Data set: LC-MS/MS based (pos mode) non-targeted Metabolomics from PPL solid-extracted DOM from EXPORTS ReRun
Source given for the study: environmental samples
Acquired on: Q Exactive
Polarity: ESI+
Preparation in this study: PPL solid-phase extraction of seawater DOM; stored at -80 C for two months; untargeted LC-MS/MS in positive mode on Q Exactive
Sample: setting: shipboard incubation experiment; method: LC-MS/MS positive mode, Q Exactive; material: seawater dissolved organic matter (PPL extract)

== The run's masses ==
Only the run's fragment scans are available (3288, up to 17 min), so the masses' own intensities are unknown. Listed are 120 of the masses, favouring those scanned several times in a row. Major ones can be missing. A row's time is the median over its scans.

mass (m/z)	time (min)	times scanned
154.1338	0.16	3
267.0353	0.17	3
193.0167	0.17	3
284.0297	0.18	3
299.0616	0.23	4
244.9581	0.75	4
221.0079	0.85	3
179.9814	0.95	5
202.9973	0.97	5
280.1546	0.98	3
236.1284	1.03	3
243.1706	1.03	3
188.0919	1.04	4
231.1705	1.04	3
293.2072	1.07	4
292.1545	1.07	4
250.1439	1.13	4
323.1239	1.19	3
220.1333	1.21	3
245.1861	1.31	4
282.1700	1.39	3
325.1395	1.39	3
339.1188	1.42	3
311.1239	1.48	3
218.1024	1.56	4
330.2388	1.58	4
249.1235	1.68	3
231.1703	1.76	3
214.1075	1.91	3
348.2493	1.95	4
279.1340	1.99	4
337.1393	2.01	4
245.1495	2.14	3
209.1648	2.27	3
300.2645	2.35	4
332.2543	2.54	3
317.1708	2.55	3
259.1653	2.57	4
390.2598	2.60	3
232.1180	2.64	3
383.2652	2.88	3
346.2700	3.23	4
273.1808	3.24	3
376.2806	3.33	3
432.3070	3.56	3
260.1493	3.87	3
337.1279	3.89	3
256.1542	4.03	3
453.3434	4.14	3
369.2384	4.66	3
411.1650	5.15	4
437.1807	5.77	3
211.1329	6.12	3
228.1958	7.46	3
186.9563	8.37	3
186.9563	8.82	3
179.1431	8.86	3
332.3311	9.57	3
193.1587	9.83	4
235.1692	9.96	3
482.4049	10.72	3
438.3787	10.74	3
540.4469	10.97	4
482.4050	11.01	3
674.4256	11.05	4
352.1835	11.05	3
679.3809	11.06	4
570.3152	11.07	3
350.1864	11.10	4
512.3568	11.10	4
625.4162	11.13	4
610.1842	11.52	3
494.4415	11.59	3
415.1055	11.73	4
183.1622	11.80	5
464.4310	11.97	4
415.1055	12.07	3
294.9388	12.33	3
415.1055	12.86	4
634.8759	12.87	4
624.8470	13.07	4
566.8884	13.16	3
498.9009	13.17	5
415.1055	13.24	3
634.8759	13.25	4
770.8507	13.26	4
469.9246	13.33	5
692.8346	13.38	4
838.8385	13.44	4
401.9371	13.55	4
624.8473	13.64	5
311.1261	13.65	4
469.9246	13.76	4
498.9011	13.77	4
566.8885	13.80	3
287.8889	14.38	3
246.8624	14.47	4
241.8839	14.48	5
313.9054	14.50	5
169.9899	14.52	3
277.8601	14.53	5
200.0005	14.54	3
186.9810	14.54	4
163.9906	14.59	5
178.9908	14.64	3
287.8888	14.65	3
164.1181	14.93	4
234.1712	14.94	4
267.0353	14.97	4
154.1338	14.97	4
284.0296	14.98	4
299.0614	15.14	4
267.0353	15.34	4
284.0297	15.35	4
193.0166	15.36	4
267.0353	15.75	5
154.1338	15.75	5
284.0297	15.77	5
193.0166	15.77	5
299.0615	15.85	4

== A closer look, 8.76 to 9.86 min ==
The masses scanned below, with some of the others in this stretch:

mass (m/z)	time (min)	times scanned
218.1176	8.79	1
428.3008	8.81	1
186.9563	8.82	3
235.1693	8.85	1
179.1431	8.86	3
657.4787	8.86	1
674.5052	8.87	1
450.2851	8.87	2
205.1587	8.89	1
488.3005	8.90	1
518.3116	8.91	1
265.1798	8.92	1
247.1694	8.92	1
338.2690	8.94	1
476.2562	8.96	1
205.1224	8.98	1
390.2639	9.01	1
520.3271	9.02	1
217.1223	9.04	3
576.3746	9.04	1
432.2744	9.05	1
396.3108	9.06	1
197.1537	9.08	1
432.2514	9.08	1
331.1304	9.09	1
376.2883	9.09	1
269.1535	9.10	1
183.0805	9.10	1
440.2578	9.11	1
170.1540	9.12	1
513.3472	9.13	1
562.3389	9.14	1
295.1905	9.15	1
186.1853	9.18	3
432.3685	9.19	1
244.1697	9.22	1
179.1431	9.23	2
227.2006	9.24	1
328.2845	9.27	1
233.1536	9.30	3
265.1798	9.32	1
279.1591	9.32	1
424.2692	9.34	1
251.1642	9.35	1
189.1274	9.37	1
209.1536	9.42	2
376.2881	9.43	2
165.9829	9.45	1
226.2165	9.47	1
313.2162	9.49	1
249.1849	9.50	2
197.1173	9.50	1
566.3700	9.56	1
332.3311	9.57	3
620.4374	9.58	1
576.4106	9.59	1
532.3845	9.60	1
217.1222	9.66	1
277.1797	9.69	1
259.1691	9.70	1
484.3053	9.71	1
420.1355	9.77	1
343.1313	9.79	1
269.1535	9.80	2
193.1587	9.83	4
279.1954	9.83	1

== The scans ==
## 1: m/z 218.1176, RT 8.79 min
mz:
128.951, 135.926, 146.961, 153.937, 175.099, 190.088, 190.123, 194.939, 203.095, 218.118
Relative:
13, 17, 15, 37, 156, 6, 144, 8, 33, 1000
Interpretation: The ion is C13H16NO2+. Confidence 0.98.
Assigned peaks:
  175.099 C11H13NO+•
  190.123 C12H16NO+ loss of CO
  203.095 C12H13NO2+•
  218.118 C13H16NO2+ (precursor)
Possible structures for C13H15NO2 [M+H]+ (probability):
  7-methoxy-1,2,4-trimethylindole-3-carbaldehyde, COc1ccc(C)c2c(C=O)c(C)n(C)c12, p=0.06
  5-methoxy-1,2,7-trimethylindole-3-carbaldehyde, COc1cc(C)c2c(c1)c(C=O)c(C)n2C, p=0.04
  something else, p=0.90

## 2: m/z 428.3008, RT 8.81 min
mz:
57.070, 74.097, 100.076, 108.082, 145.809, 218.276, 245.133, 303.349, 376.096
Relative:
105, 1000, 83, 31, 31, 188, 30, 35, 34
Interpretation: The ion is C23H42NO6+. Confidence 0.91.
Assigned peaks:
  57.070 C4H9+
  74.097 C4H12N+
  100.076 C5H10NO+

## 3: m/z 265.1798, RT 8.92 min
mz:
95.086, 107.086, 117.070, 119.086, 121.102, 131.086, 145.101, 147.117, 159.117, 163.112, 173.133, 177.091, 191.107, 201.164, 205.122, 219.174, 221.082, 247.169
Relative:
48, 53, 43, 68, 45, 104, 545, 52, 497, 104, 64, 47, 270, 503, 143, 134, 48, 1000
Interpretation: Ion C16H25O3+, likely [M+H]+ of C16H24O3; structure open. Confidence 0.90.
Assigned peaks:
  95.086 C7H11+
  107.086 C8H11+
  117.070 C9H9+
  119.086 C9H11+
  121.102 C9H13+
  131.086 C10H11+
  145.101 C11H13+
  147.117 C11H15+
  159.117 C12H15+
  163.112 C11H15O+
  173.133 C13H17+ loss of C3H8O3
  177.091 C11H13O2+ loss of C5H12O
  191.107 C12H15O2+ loss of C4H10O
  201.164 C15H21+ loss of CH2O2 + H2O
  205.122 C13H17O2+ loss of C3H8O
  247.169 C16H23O2+ loss of H2O

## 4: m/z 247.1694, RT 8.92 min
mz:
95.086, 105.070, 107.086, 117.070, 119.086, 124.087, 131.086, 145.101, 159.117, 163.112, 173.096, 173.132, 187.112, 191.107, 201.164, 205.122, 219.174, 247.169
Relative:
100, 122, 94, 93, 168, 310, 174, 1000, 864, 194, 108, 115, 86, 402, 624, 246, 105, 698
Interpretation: Appears at about the same time as scan 3, and together they fit one molecule, C16H24O3, as [M+H]+ there and [M+H-H2O]+ here. The ion is then C16H23O2+.
Assigned peaks:
  95.086 C7H11+
  105.070 C8H9+
  107.086 C8H11+
  117.070 C9H9+
  119.086 C9H11+
  131.086 C10H11+
  145.101 C11H13+
  159.117 C12H15+ loss of C4H8O2
  163.112 C11H15O+ loss of C5H8O
  173.096 C12H13O+ loss of C4H10O
  173.132 C13H17+ loss of C3H6O2
  187.112 C13H15O+ loss of C3H8O
  191.107 C12H15O2+ loss of C4H8
  201.164 C15H21+ loss of CH2O2
  205.122 C13H17O2+ loss of C3H6
  247.169 C16H23O2+ (precursor)

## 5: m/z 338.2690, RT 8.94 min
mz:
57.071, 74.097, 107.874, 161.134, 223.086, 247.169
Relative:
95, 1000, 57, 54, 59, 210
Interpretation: The ion is C20H36NO3+. Confidence 0.99.
Assigned peaks:
  57.071 C4H9+
  74.097 C4H12N+

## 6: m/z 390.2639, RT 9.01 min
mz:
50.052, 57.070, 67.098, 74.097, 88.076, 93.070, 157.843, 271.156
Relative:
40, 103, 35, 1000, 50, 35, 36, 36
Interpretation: The ion is C23H36NO4+. Confidence 0.97.
Assigned peaks:
  57.070 C4H9+
  74.097 C4H12N+
  88.076 C4H10NO+

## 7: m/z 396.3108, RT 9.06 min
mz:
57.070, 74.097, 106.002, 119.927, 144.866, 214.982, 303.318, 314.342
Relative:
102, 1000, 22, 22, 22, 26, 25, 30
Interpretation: The ion is C23H42NO4+. Confidence 0.97.
Assigned peaks:
  57.070 C4H9+
  74.097 C4H12N+

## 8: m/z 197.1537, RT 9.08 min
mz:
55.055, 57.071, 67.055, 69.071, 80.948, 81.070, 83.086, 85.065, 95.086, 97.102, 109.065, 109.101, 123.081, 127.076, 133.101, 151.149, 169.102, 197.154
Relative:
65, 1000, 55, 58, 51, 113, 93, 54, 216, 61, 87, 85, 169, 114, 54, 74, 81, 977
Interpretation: Ion C12H21O2+, likely [M+H]+ of C12H20O2; structure open. Confidence 0.94.
Assigned peaks:
  55.055 C4H7+
  57.071 C4H9+
  67.055 C5H7+
  69.071 C5H9+
  81.070 C6H9+
  83.086 C6H11+
  85.065 C5H9O+
  95.086 C7H11+
  97.102 C7H13+
  109.065 C7H9O+ loss of C5H12O
  109.101 C8H13+ loss of C4H8O2
  123.081 C8H11O+ loss of C4H10O
  127.076 C7H11O2+ loss of C5H10
  133.101 C10H13+
  151.149 C11H19+ loss of CH2O2
  197.154 C12H21O2+ (precursor)

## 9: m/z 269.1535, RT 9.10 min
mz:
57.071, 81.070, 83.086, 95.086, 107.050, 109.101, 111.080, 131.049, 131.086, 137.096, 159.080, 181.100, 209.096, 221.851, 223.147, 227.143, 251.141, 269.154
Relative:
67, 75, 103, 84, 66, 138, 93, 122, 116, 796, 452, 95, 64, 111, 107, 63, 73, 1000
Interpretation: The ion is C18H21O2+. Confidence 0.99.
Assigned peaks:
  57.071 C4H9+
  81.070 C6H9+
  83.086 C6H11+
  95.086 C7H11+
  107.050 C7H7O+
  109.101 C8H13+
  111.080 C7H11O+
  131.049 C9H7O+
  131.086 C10H11+
  137.096 C9H13O+
  159.080 C11H11O+
  209.096 C15H13O+ loss of C3H8O
  227.143 C16H19O+ loss of C2H2O
  269.154 C18H21O2+ (precursor)

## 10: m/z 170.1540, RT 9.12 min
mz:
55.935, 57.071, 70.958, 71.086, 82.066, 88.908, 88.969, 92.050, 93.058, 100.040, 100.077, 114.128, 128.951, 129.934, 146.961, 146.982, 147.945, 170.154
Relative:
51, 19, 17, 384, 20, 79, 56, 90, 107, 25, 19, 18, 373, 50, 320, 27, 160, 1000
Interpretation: Best ion formula, uncertain: C10H20NO+. Possibly formed in the source.

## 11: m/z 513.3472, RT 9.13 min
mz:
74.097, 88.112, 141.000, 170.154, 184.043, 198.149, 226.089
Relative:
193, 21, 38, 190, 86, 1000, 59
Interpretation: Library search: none. No formula scored well. Small ions: 170.154 C10H20NO+, 74.097 C4H12N+.

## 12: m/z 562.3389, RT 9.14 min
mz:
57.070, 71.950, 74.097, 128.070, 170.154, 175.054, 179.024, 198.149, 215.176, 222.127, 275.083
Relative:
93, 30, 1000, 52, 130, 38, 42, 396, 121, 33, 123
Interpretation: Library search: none. No formula scored well. Small ions: 170.154 C10H20NO+, 74.097 C4H12N+, 57.070 C4H9+.

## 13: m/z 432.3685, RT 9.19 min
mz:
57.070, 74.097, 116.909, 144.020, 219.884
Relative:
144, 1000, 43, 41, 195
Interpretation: Best ion formula, uncertain: C24H50NO5+. Confidence 0.53.
Assigned peaks:
  57.070 C4H9+
  74.097 C4H12N+

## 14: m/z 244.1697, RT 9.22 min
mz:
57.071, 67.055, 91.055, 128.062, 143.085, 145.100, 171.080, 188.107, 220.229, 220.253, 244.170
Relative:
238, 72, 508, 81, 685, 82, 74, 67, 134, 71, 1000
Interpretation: The ion is C16H22NO+. Confidence 1.00.
Assigned peaks:
  57.071 C4H9+
  67.055 C5H7+
  91.055 C7H7+
  128.062 C10H8+•
  143.085 C11H11+
  171.080 C12H11O+ loss of C4H11N
  188.107 C12H14NO+ loss of C4H8
  244.170 C16H22NO+ (precursor)

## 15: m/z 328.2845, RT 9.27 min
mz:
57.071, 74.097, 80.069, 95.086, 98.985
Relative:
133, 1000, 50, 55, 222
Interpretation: The ion is C19H38NO3+. Confidence 0.99.
Assigned peaks:
  57.071 C4H9+
  74.097 C4H12N+
  95.086 C7H11+

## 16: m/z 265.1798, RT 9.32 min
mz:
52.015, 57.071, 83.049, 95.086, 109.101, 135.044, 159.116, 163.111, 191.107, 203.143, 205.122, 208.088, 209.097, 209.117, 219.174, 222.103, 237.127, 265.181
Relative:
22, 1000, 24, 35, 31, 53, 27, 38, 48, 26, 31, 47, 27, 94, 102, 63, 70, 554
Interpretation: Ion C16H25O3+, likely [M+H]+ of C16H24O3; structure open. Confidence 0.97.
Assigned peaks:
  57.071 C4H9+
  135.044 C8H7O2+
  191.107 C12H15O2+ loss of C4H10O
  265.181 C16H25O3+ (precursor)
Possible structures for C16H24O3 [M+H]+ (probability):
  2-(3,5-ditert-butyl-4-hydroxyphenyl)acetic acid, CC(C)(C)c1cc(CC(=O)O)cc(C(C)(C)C)c1O, p=0.16
  1-(3,5-ditert-butyl-4-hydroxyphenyl)-2-hydroxyethanone, CC(C)(C)c1cc(C(=O)CO)cc(C(C)(C)C)c1O (in silico), p=0.03
  something else, p=0.81

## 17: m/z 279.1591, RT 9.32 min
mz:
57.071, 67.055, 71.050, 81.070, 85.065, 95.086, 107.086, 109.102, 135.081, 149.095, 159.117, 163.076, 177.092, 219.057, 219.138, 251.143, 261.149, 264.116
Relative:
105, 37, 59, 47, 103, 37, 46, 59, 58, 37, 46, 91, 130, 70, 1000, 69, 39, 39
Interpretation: The ion is C16H23O4+. Confidence 1.00.
Assigned peaks:
  57.071 C4H9+
  71.050 C4H7O+
  81.070 C6H9+
  85.065 C5H9O+
  107.086 C8H11+
  109.102 C8H13+
  135.081 C9H11O+
  159.117 C12H15+
  163.076 C10H11O2+
  177.092 C11H13O2+
  219.138 C14H19O2+ loss of C2H4O2

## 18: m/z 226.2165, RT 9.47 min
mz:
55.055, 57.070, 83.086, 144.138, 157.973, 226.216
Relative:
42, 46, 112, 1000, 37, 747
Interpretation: The ion is C14H28NO+. Confidence 0.99.
Assigned peaks:
  55.055 C4H7+
  57.070 C4H9+
  83.086 C6H11+
  144.138 C8H18NO+ loss of C6H10
  226.216 C14H28NO+ (precursor)

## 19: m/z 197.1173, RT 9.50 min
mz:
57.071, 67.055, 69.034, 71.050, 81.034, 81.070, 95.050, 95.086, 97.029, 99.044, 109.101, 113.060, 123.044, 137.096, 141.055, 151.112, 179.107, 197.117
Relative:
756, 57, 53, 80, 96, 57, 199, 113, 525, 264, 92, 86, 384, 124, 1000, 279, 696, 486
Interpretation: The ion is C11H17O3+. Confidence 1.00.
Assigned peaks:
  57.071 C4H9+
  67.055 C5H7+
  69.034 C4H5O+
  71.050 C4H7O+
  81.034 C5H5O+
  81.070 C6H9+
  95.050 C6H7O+
  95.086 C7H11+
  97.029 C5H5O2+
  99.044 C5H7O2+ loss of C6H10O
  109.101 C8H13+ loss of C3H4O3
  113.060 C6H9O2+ loss of C5H8O
  123.044 C7H7O2+ loss of C4H10O
  137.096 C9H13O+ loss of C2H4O2
  141.055 C7H9O3+ loss of C4H8
  151.112 C10H15O+ loss of CH2O2
  179.107 C11H15O2+ loss of H2O
  197.117 C11H17O3+ (precursor)

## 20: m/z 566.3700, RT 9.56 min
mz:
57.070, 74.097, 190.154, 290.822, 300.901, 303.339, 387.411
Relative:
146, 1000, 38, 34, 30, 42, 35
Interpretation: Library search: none. Candidate ion formulas, none certain: C31H52NO8+ 0.09. Small ions: 74.097 C4H12N+, 57.070 C4H9+.

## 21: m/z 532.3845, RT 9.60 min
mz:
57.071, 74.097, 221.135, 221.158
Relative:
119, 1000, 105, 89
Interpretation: Best ion formula, uncertain: C28H54NO8+. This scan alone may not settle the call. Confidence 0.74.
Assigned peaks:
  57.071 C4H9+

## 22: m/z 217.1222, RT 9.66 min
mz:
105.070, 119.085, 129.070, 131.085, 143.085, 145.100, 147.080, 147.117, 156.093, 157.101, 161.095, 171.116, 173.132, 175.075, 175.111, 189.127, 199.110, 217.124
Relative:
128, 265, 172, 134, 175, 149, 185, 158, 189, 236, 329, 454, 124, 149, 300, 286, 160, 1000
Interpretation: The ion is C14H17O2+. This scan alone may not settle the call. Confidence 0.98.
Assigned peaks:
  105.070 C8H9+
  119.085 C9H11+ loss of C5H6O2
  129.070 C10H9+ loss of C4H8O2
  131.085 C10H11+ loss of C4H6O2
  147.080 C10H11O+ loss of C4H6O
  147.117 C11H15+ loss of C3H2O2
  157.101 C12H13+ loss of C2H4O2
  171.116 C13H15+ loss of CH2O2
  175.111 C12H15O+ loss of C2H2O
  217.124 C14H17O2+ (precursor)

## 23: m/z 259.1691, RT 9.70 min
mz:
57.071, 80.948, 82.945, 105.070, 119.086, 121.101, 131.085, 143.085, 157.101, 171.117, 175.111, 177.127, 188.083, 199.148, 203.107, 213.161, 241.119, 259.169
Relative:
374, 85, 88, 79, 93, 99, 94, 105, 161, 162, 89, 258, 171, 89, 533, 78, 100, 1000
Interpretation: The ion is C17H23O2+. Confidence 0.96.
Assigned peaks:
  57.071 C4H9+
  105.070 C8H9+
  119.086 C9H11+
  121.101 C9H13+
  131.085 C10H11+
  143.085 C11H11+
  157.101 C12H13+
  171.117 C13H15+ loss of C4H8O2
  175.111 C12H15O+ loss of C5H8O
  177.127 C12H17O+ loss of C5H6O
  188.083 C12H12O2+•
  199.148 C15H19+ loss of C2H4O2
  203.107 C13H15O2+ loss of C4H8
  259.169 C17H23O2+ (precursor)

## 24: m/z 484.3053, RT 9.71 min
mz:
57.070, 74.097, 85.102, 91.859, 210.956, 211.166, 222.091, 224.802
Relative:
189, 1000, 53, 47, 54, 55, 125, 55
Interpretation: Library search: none. Candidate ion formulas, none certain: C29H42NO5+ 0.70. Assuming C29H42NO5+: fragment formulas: 222.091 C15H12NO+, 85.102 C6H13+, 74.097 C4H12N+, 57.070 C4H9+.

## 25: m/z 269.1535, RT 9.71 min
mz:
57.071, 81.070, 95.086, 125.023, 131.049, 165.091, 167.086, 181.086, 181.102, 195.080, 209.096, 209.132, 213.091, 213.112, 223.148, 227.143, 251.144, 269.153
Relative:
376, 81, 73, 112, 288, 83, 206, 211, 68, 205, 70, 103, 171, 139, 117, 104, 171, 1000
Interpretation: The ion is C18H21O2+. Confidence 0.92.
Assigned peaks:
  57.071 C4H9+
  81.070 C6H9+
  95.086 C7H11+
  131.049 C9H7O+
  165.091 C10H13O2+
  167.086 C13H11+
  181.102 C14H13+ loss of C4H8O2
  195.080 C14H11O+ loss of C4H10O
  209.096 C15H13O+ loss of C3H8O
  209.132 C16H17+ loss of C2H4O2
  213.091 C14H13O2+ loss of C4H8
  223.148 C17H19+ loss of CH2O2
  227.143 C16H19O+ loss of C2H2O
  251.144 C18H19O+ loss of H2O
  269.153 C18H21O2+ (precursor)

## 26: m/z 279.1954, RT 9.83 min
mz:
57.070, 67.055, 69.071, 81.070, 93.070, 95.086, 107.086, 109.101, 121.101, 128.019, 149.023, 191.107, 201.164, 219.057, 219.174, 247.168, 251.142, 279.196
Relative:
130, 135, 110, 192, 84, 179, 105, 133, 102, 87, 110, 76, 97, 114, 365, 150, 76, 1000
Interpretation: The ion is C17H27O3+. Confidence 1.00.
Assigned peaks:
  57.070 C4H9+
  67.055 C5H7+
  69.071 C5H9+
  81.070 C6H9+
  93.070 C7H9+
  95.086 C7H11+
  107.086 C8H11+
  109.101 C8H13+
  121.101 C9H13+
  191.107 C12H15O2+ loss of C5H12O
  201.164 C15H21+ loss of C2H6O3
  219.174 C15H23O+ loss of C2H4O2
  279.196 C17H27O3+ (precursor)

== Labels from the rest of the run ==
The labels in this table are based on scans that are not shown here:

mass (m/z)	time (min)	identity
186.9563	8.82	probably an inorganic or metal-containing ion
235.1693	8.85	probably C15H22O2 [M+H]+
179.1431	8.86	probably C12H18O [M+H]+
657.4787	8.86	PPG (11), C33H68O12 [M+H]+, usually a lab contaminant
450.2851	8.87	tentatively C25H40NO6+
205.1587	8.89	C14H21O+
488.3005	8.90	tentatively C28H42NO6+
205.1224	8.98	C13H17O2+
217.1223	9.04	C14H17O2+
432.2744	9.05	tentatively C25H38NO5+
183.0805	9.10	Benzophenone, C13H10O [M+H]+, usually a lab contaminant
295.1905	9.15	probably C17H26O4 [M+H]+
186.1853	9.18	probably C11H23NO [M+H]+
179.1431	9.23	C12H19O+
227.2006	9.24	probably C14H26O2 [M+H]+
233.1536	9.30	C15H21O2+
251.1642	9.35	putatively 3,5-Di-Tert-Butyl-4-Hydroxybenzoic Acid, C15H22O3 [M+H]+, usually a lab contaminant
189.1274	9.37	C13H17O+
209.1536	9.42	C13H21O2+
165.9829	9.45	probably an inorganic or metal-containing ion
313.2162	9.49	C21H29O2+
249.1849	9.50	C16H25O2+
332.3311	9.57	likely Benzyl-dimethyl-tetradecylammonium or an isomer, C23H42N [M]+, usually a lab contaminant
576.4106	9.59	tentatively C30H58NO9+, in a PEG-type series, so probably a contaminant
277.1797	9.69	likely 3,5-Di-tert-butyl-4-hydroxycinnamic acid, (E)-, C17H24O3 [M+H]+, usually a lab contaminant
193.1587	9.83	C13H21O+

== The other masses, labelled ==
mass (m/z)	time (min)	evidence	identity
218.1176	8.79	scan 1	C13H16NO2+
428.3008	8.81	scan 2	C23H42NO6+
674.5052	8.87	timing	probably [M+NH4]+ of the molecule that gives 657.4787 (PPG (11)), usually a lab contaminant
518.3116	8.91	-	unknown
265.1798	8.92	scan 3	probably C16H24O3 [M+H]+
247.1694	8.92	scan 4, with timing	probably [M+H-H2O]+ of the molecule that gives 265.1798 (C16H24O3)
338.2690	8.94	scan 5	C20H36NO3+
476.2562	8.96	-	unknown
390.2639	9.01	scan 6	C23H36NO4+
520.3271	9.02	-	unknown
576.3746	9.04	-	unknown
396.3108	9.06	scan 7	C23H42NO4+
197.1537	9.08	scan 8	probably C12H20O2 [M+H]+
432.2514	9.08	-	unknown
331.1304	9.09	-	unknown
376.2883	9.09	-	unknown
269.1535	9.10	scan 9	C18H21O2+
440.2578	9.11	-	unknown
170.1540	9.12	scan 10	tentatively C10H20NO+
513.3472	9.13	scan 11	unknown
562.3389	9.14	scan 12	unknown
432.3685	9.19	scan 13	tentatively C24H50NO5+
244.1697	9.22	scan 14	C16H22NO+
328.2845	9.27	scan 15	C19H38NO3+
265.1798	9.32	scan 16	probably C16H24O3 [M+H]+
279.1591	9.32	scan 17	C16H23O4+
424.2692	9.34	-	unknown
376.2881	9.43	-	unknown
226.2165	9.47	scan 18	C14H28NO+
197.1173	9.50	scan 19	C11H17O3+
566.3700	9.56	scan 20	unknown
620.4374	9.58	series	likely a PEG-type polymer or detergent, in a series with steps of C2H4O
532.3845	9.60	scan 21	tentatively C28H54NO8+, in a PEG-type series, so probably a contaminant
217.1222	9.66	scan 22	probably C14H17O2+
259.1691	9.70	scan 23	C17H23O2+
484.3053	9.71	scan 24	unknown
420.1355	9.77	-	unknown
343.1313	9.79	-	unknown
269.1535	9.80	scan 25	C18H21O2+
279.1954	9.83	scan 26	C17H27O3+

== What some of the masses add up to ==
- At 8.86 min, 2 masses probably come from one molecule, PPG (11) (C33H68O12), usually a lab contaminant: 657.4787 [M+H]+ and 674.5052 [M+NH4]+.
- At 8.92 min, 2 masses probably come from one molecule, C16H24O3: 265.1798 [M+H]+ and 247.1694 [M+H-H2O]+.